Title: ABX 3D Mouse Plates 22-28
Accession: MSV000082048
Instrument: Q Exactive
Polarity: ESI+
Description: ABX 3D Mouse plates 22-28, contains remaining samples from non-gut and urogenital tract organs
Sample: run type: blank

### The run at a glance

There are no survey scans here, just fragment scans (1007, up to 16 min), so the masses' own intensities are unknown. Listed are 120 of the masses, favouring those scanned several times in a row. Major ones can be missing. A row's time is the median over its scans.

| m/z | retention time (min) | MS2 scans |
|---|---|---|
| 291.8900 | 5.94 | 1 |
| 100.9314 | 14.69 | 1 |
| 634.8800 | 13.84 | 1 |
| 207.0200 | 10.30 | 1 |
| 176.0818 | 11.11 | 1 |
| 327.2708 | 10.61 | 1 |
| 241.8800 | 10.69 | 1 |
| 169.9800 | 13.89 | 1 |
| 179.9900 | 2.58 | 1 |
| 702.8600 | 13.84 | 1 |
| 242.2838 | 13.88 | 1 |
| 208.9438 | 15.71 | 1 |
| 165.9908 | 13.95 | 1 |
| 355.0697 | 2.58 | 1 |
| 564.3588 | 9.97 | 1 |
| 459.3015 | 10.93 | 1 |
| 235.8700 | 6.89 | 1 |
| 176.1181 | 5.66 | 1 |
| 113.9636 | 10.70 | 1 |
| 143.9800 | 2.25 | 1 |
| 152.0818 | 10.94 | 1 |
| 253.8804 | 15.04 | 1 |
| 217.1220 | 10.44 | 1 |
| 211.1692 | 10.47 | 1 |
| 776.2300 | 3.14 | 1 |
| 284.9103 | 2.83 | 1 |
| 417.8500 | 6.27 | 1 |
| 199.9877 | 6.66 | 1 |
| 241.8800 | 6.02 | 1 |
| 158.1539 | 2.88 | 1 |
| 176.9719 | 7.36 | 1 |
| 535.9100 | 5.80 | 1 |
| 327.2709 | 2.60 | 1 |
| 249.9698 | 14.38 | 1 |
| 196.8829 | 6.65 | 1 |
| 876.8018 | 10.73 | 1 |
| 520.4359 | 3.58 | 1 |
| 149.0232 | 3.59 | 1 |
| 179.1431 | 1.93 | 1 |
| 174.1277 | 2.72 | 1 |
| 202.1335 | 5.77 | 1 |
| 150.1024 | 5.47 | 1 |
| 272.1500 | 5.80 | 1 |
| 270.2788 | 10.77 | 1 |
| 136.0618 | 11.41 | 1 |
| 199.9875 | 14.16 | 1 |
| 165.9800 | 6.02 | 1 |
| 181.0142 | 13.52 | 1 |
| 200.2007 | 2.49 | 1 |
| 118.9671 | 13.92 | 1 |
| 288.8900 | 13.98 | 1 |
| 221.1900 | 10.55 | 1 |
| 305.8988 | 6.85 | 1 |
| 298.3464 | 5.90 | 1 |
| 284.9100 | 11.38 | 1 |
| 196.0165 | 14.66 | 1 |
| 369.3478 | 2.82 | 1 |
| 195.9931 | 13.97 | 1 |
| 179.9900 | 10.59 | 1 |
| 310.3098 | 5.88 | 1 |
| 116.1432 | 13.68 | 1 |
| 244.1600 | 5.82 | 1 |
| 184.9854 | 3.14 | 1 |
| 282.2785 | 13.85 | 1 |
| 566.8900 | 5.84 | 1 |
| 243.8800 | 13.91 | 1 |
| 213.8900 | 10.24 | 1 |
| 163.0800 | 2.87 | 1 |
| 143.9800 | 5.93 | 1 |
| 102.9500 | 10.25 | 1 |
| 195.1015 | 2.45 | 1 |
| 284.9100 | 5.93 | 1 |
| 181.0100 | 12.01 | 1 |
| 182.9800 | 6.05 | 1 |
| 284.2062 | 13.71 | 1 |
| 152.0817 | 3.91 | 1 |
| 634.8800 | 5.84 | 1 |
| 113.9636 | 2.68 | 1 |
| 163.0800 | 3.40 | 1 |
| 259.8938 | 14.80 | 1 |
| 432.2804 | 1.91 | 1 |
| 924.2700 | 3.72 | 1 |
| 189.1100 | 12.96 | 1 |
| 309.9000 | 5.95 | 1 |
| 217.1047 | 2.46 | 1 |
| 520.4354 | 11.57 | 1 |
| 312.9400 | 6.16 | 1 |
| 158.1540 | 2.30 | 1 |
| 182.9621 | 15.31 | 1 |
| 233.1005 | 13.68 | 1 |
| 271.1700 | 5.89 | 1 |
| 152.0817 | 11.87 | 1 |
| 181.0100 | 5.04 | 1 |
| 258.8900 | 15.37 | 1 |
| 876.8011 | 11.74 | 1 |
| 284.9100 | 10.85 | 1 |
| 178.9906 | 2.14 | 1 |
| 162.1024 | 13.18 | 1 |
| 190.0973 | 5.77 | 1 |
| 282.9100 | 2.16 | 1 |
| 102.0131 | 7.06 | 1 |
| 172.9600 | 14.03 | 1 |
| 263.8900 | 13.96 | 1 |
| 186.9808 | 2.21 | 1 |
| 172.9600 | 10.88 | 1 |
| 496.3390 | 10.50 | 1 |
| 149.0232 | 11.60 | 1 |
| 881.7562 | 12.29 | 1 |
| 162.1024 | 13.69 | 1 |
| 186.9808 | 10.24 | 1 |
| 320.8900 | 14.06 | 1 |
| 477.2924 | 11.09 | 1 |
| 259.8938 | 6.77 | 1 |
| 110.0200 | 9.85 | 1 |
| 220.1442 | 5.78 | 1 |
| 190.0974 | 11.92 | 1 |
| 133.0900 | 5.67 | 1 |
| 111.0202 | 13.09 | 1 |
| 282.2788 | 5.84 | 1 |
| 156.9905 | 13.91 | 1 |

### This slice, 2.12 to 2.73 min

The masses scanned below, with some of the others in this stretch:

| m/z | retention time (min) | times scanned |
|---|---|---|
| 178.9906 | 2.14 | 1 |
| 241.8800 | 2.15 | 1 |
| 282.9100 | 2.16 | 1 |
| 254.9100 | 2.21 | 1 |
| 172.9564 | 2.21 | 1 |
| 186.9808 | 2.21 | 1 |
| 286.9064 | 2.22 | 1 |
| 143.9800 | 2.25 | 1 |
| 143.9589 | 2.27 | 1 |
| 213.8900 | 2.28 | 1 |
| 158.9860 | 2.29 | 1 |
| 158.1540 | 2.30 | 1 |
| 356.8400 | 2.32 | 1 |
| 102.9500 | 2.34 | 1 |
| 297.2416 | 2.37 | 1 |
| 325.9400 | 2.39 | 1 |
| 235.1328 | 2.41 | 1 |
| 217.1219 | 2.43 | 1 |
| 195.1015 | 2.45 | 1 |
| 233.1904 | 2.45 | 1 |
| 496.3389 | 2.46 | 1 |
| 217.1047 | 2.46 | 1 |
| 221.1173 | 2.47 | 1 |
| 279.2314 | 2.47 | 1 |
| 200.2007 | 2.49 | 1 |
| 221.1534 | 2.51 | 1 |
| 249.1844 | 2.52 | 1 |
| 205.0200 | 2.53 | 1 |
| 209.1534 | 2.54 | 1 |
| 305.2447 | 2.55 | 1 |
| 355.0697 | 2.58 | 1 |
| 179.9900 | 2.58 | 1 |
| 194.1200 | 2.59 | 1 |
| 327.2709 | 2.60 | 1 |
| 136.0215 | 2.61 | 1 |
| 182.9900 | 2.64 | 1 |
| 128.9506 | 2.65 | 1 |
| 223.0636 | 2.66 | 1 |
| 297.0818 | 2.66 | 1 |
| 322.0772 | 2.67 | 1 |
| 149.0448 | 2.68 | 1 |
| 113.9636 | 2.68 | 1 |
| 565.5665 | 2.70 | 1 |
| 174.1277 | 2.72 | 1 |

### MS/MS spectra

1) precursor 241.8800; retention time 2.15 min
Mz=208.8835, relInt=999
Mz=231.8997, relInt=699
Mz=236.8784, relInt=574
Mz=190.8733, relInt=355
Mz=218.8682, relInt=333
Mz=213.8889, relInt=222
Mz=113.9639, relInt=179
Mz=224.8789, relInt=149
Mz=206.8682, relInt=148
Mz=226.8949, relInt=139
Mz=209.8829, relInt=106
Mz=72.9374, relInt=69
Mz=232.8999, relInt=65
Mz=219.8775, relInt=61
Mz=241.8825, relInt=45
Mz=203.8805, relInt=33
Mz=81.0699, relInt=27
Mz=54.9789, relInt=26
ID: Likely inorganic or metal-containing ion.

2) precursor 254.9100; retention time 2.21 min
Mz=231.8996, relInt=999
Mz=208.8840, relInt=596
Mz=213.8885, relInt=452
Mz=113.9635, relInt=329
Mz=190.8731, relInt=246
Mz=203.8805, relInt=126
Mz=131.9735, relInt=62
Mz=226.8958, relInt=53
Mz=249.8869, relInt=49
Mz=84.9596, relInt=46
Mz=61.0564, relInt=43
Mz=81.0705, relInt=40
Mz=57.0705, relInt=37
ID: Likely inorganic or metal-containing ion.

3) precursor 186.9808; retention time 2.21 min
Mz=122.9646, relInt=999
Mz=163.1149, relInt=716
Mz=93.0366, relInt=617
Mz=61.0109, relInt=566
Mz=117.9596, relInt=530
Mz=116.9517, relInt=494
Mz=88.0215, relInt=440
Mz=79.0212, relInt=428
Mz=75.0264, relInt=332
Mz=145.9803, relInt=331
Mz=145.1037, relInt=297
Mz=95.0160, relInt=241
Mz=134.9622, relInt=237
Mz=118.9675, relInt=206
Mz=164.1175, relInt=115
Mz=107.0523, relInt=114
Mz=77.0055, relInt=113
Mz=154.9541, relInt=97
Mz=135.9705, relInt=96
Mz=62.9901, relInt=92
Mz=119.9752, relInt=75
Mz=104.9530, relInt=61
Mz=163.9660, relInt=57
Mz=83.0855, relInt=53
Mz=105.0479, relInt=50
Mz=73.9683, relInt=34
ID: Likely inorganic or metal-containing ion. This scan alone may not settle the call.

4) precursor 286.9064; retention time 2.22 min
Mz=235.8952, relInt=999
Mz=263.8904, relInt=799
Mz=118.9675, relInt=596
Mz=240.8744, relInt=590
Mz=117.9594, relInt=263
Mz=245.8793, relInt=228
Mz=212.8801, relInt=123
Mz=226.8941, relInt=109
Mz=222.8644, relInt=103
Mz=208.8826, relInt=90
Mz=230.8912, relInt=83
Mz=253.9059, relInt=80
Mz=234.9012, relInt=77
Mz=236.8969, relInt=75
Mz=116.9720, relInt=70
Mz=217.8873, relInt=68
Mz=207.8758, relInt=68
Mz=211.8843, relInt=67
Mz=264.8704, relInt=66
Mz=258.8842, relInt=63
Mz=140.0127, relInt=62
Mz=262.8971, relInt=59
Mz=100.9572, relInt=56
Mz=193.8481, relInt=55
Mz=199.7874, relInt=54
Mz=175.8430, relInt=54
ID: Likely inorganic or metal-containing ion.

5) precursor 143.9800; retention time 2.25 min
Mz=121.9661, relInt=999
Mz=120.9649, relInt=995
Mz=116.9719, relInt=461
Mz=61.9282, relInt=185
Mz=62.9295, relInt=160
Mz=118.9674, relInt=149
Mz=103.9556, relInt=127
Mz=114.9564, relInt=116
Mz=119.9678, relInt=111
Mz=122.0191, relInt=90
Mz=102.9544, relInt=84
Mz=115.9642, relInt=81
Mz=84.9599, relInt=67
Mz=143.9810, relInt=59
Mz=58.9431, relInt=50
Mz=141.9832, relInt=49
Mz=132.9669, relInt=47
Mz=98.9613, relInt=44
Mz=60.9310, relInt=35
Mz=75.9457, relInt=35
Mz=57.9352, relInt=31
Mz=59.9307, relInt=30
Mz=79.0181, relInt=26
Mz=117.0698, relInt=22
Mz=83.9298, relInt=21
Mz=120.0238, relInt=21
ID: Likely inorganic or metal-containing ion.

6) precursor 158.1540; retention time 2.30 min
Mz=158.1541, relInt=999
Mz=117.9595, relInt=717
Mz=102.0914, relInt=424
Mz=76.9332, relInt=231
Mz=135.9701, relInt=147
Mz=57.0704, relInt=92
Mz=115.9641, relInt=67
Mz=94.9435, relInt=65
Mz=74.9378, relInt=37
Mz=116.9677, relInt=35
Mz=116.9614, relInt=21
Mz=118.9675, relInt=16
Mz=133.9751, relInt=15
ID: Tentative composition C9H20NO+.

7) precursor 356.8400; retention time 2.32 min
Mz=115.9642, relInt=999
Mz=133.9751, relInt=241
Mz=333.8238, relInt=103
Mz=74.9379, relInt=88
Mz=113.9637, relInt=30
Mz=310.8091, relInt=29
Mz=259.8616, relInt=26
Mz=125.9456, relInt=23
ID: Likely inorganic or metal-containing ion.

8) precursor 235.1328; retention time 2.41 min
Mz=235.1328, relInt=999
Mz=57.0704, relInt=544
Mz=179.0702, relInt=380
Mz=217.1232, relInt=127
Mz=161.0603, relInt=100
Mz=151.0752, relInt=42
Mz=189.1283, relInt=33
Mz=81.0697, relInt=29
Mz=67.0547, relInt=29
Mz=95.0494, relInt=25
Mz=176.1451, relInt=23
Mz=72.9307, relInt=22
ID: Composition C14H19O3+; not identified further.
Fragment ions:
  57.0704 C4H9+
  67.0547 C5H7+
  81.0697 C6H9+
  95.0494 C6H7O+
  151.0752 C9H11O2+
  161.0603 C10H9O2+
  179.0702 C10H11O3+
  189.1283 C13H17O+
  217.1232 C14H17O2+
  235.1328 C14H19O3+ precursor

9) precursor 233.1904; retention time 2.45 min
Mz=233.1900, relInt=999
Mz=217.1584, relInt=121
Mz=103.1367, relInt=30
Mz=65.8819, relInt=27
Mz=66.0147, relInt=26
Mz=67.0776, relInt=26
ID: Tentative composition C16H25O+.
Fragment ions:
  217.1584 C15H21O+
  233.1900 C16H25O+ precursor
Possible structures for C16H24O [M+H]+ (probability):
  1-(2,6,6-Trimethyl-2-cyclohexen-1-yl)-1,6-heptadien-3-one, C=CCCC(=O)C=CC1C(C)=CCCC1(C)C (0.28)
  not listed (0.72)

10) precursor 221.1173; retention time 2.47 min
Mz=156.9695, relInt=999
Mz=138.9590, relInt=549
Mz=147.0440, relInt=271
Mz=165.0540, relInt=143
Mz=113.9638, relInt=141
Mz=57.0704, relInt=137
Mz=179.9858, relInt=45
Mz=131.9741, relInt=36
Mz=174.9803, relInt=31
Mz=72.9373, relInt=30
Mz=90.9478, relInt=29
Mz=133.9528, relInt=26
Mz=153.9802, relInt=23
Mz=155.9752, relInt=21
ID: C13H17O3+; most likely C13H16O3 as [M+H]+. No structure assigned. Much of the strong signal is not assigned to this ion.

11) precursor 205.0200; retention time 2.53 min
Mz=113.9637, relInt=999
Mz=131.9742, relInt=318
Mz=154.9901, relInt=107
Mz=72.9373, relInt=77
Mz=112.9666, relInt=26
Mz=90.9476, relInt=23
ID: Likely inorganic or metal-containing ion.

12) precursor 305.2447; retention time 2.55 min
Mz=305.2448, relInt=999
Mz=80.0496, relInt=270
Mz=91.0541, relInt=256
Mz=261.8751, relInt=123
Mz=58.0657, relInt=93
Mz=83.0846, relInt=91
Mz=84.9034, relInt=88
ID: Composition C18H34NaO2+; not identified further. Another ion of the same compound would help confirm this.

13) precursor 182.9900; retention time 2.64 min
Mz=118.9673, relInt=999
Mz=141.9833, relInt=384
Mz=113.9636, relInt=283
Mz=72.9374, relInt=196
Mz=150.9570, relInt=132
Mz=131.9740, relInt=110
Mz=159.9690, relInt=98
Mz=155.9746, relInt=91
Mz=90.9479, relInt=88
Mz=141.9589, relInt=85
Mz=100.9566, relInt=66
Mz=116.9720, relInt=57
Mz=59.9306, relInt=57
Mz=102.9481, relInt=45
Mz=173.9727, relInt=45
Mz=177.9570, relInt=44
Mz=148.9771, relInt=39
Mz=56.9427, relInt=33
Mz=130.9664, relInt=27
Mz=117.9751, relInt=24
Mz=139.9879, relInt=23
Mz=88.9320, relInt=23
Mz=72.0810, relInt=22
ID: Likely inorganic or metal-containing ion.

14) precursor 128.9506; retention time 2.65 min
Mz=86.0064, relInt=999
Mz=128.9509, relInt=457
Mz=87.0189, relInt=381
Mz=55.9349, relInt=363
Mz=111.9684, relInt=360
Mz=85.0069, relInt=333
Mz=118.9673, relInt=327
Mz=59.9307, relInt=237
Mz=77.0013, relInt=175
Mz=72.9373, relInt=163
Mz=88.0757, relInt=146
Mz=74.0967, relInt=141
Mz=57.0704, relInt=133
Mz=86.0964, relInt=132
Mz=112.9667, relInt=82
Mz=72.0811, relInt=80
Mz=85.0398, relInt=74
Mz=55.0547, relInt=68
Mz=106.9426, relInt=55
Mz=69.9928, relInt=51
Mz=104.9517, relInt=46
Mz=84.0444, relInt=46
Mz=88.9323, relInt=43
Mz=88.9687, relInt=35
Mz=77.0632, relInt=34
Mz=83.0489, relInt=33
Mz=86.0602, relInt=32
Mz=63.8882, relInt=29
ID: Likely inorganic or metal-containing ion. This scan alone may not settle the call.

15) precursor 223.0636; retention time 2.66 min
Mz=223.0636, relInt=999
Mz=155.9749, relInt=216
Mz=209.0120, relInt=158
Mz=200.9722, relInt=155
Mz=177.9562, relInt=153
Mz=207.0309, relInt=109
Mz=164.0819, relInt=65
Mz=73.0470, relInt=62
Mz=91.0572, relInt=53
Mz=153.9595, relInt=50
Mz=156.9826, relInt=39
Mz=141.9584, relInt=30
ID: Likely inorganic or metal-containing ion.

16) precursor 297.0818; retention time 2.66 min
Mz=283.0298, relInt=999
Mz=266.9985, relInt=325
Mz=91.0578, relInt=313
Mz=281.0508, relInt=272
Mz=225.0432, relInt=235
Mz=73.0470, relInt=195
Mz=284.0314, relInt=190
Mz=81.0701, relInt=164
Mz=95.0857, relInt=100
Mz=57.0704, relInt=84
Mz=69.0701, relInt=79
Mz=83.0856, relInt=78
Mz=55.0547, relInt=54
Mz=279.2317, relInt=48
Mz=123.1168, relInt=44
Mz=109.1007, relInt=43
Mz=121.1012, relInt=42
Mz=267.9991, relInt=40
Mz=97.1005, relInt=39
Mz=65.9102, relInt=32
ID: Likely metal adduct ion.

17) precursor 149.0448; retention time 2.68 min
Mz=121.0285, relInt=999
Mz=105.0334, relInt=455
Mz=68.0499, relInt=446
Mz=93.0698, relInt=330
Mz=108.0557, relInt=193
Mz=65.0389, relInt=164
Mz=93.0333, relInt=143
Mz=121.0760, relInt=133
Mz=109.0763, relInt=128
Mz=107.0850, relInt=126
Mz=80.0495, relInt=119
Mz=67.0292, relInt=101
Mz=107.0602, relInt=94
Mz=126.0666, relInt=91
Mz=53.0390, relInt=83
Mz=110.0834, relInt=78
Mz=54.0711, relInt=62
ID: Not annotated.

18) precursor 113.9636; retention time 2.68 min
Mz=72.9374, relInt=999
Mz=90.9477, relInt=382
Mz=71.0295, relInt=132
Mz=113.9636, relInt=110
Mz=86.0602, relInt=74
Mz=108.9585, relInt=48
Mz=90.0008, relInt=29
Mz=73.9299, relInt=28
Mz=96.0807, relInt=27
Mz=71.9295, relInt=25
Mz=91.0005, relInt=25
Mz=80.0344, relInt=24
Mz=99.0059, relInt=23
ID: Reads as iron adduct ion (FeC2H4NO+).

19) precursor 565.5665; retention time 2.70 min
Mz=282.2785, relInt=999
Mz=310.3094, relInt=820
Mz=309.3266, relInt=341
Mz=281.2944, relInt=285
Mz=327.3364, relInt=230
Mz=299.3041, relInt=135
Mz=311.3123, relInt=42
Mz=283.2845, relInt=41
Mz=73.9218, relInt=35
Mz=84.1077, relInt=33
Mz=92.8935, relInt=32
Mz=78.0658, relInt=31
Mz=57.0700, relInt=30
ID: Tentatively N-[2-(hexadecanoylamino)ethyl]octadecanamide, CCCCCCCCCCCCCCCCCC(=O)NCCNC(=O)CCCCCCCCCCCCCCC or a related isomer (C36H72N2O2, [M+H]+). Likely class: Fatty Acyls.
Fragment ions:
  281.2944 C18H37N2+
  282.2785 C18H36NO+
  299.3041 C18H39N2O+
  309.3266 C20H41N2+
  310.3094 C20H40NO+
  327.3364 C20H43N2O+
Possible structures for C36H72N2O2 [M+H]+ (probability):
  N-[2-(hexadecanoylamino)ethyl]octadecanamide, CCCCCCCCCCCCCCCCCC(=O)NCCNC(=O)CCCCCCCCCCCCCCC (0.43)
  not listed (0.57)

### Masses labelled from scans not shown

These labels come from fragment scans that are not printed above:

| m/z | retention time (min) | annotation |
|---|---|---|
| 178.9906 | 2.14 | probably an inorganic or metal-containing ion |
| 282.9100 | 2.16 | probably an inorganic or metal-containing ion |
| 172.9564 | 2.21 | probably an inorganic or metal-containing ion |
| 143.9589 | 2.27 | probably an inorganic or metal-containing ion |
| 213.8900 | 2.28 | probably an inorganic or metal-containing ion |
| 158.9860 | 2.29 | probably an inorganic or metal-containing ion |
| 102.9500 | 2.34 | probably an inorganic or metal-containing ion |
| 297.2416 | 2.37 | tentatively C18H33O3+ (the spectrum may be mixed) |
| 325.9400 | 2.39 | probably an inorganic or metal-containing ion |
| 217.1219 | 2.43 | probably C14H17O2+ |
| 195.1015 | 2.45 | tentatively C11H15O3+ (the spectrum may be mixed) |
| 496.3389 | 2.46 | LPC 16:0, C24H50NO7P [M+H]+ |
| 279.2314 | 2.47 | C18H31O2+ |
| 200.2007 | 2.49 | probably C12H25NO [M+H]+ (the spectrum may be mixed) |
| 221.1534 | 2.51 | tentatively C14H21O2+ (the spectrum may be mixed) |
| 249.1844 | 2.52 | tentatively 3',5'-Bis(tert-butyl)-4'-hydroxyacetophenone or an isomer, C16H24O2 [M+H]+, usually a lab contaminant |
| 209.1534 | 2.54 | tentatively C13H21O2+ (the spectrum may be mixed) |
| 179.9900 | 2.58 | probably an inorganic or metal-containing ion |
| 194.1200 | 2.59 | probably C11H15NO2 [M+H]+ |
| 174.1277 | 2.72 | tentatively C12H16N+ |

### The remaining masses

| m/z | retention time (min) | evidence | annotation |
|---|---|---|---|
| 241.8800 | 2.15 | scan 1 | probably an inorganic or metal-containing ion |
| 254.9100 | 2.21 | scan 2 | probably an inorganic or metal-containing ion |
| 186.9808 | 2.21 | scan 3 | probably an inorganic or metal-containing ion |
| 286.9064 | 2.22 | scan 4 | probably an inorganic or metal-containing ion |
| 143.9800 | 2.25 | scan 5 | probably an inorganic or metal-containing ion |
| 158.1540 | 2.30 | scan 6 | tentatively C9H20NO+ |
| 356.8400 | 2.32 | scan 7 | probably an inorganic or metal-containing ion |
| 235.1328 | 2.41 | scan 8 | C14H19O3+ |
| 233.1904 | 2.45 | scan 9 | tentatively C16H25O+ |
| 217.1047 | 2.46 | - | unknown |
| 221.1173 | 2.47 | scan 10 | probably C13H16O3 [M+H]+ (the spectrum may be mixed) |
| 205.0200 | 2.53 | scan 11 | probably an inorganic or metal-containing ion |
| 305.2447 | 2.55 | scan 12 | probably C18H34NaO2+ |
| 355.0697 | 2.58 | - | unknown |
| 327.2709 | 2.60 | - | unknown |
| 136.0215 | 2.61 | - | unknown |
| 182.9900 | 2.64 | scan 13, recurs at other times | probably an inorganic or metal-containing ion (perhaps background, or a peak's tail) |
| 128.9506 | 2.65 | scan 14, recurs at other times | probably an inorganic or metal-containing ion (perhaps background, or a peak's tail) |
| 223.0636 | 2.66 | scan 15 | probably an inorganic or metal-containing ion |
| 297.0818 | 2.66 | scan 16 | probably a metal adduct ion |
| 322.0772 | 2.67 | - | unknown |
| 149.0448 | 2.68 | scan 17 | unknown |
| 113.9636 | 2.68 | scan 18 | probably an iron adduct ion |
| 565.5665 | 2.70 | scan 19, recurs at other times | tentatively N-[2-(hexadecanoylamino)ethyl]octadecanamide or an isomer, C36H72N2O2 [M+H]+, usually a lab contaminant (perhaps background, or a peak's tail) |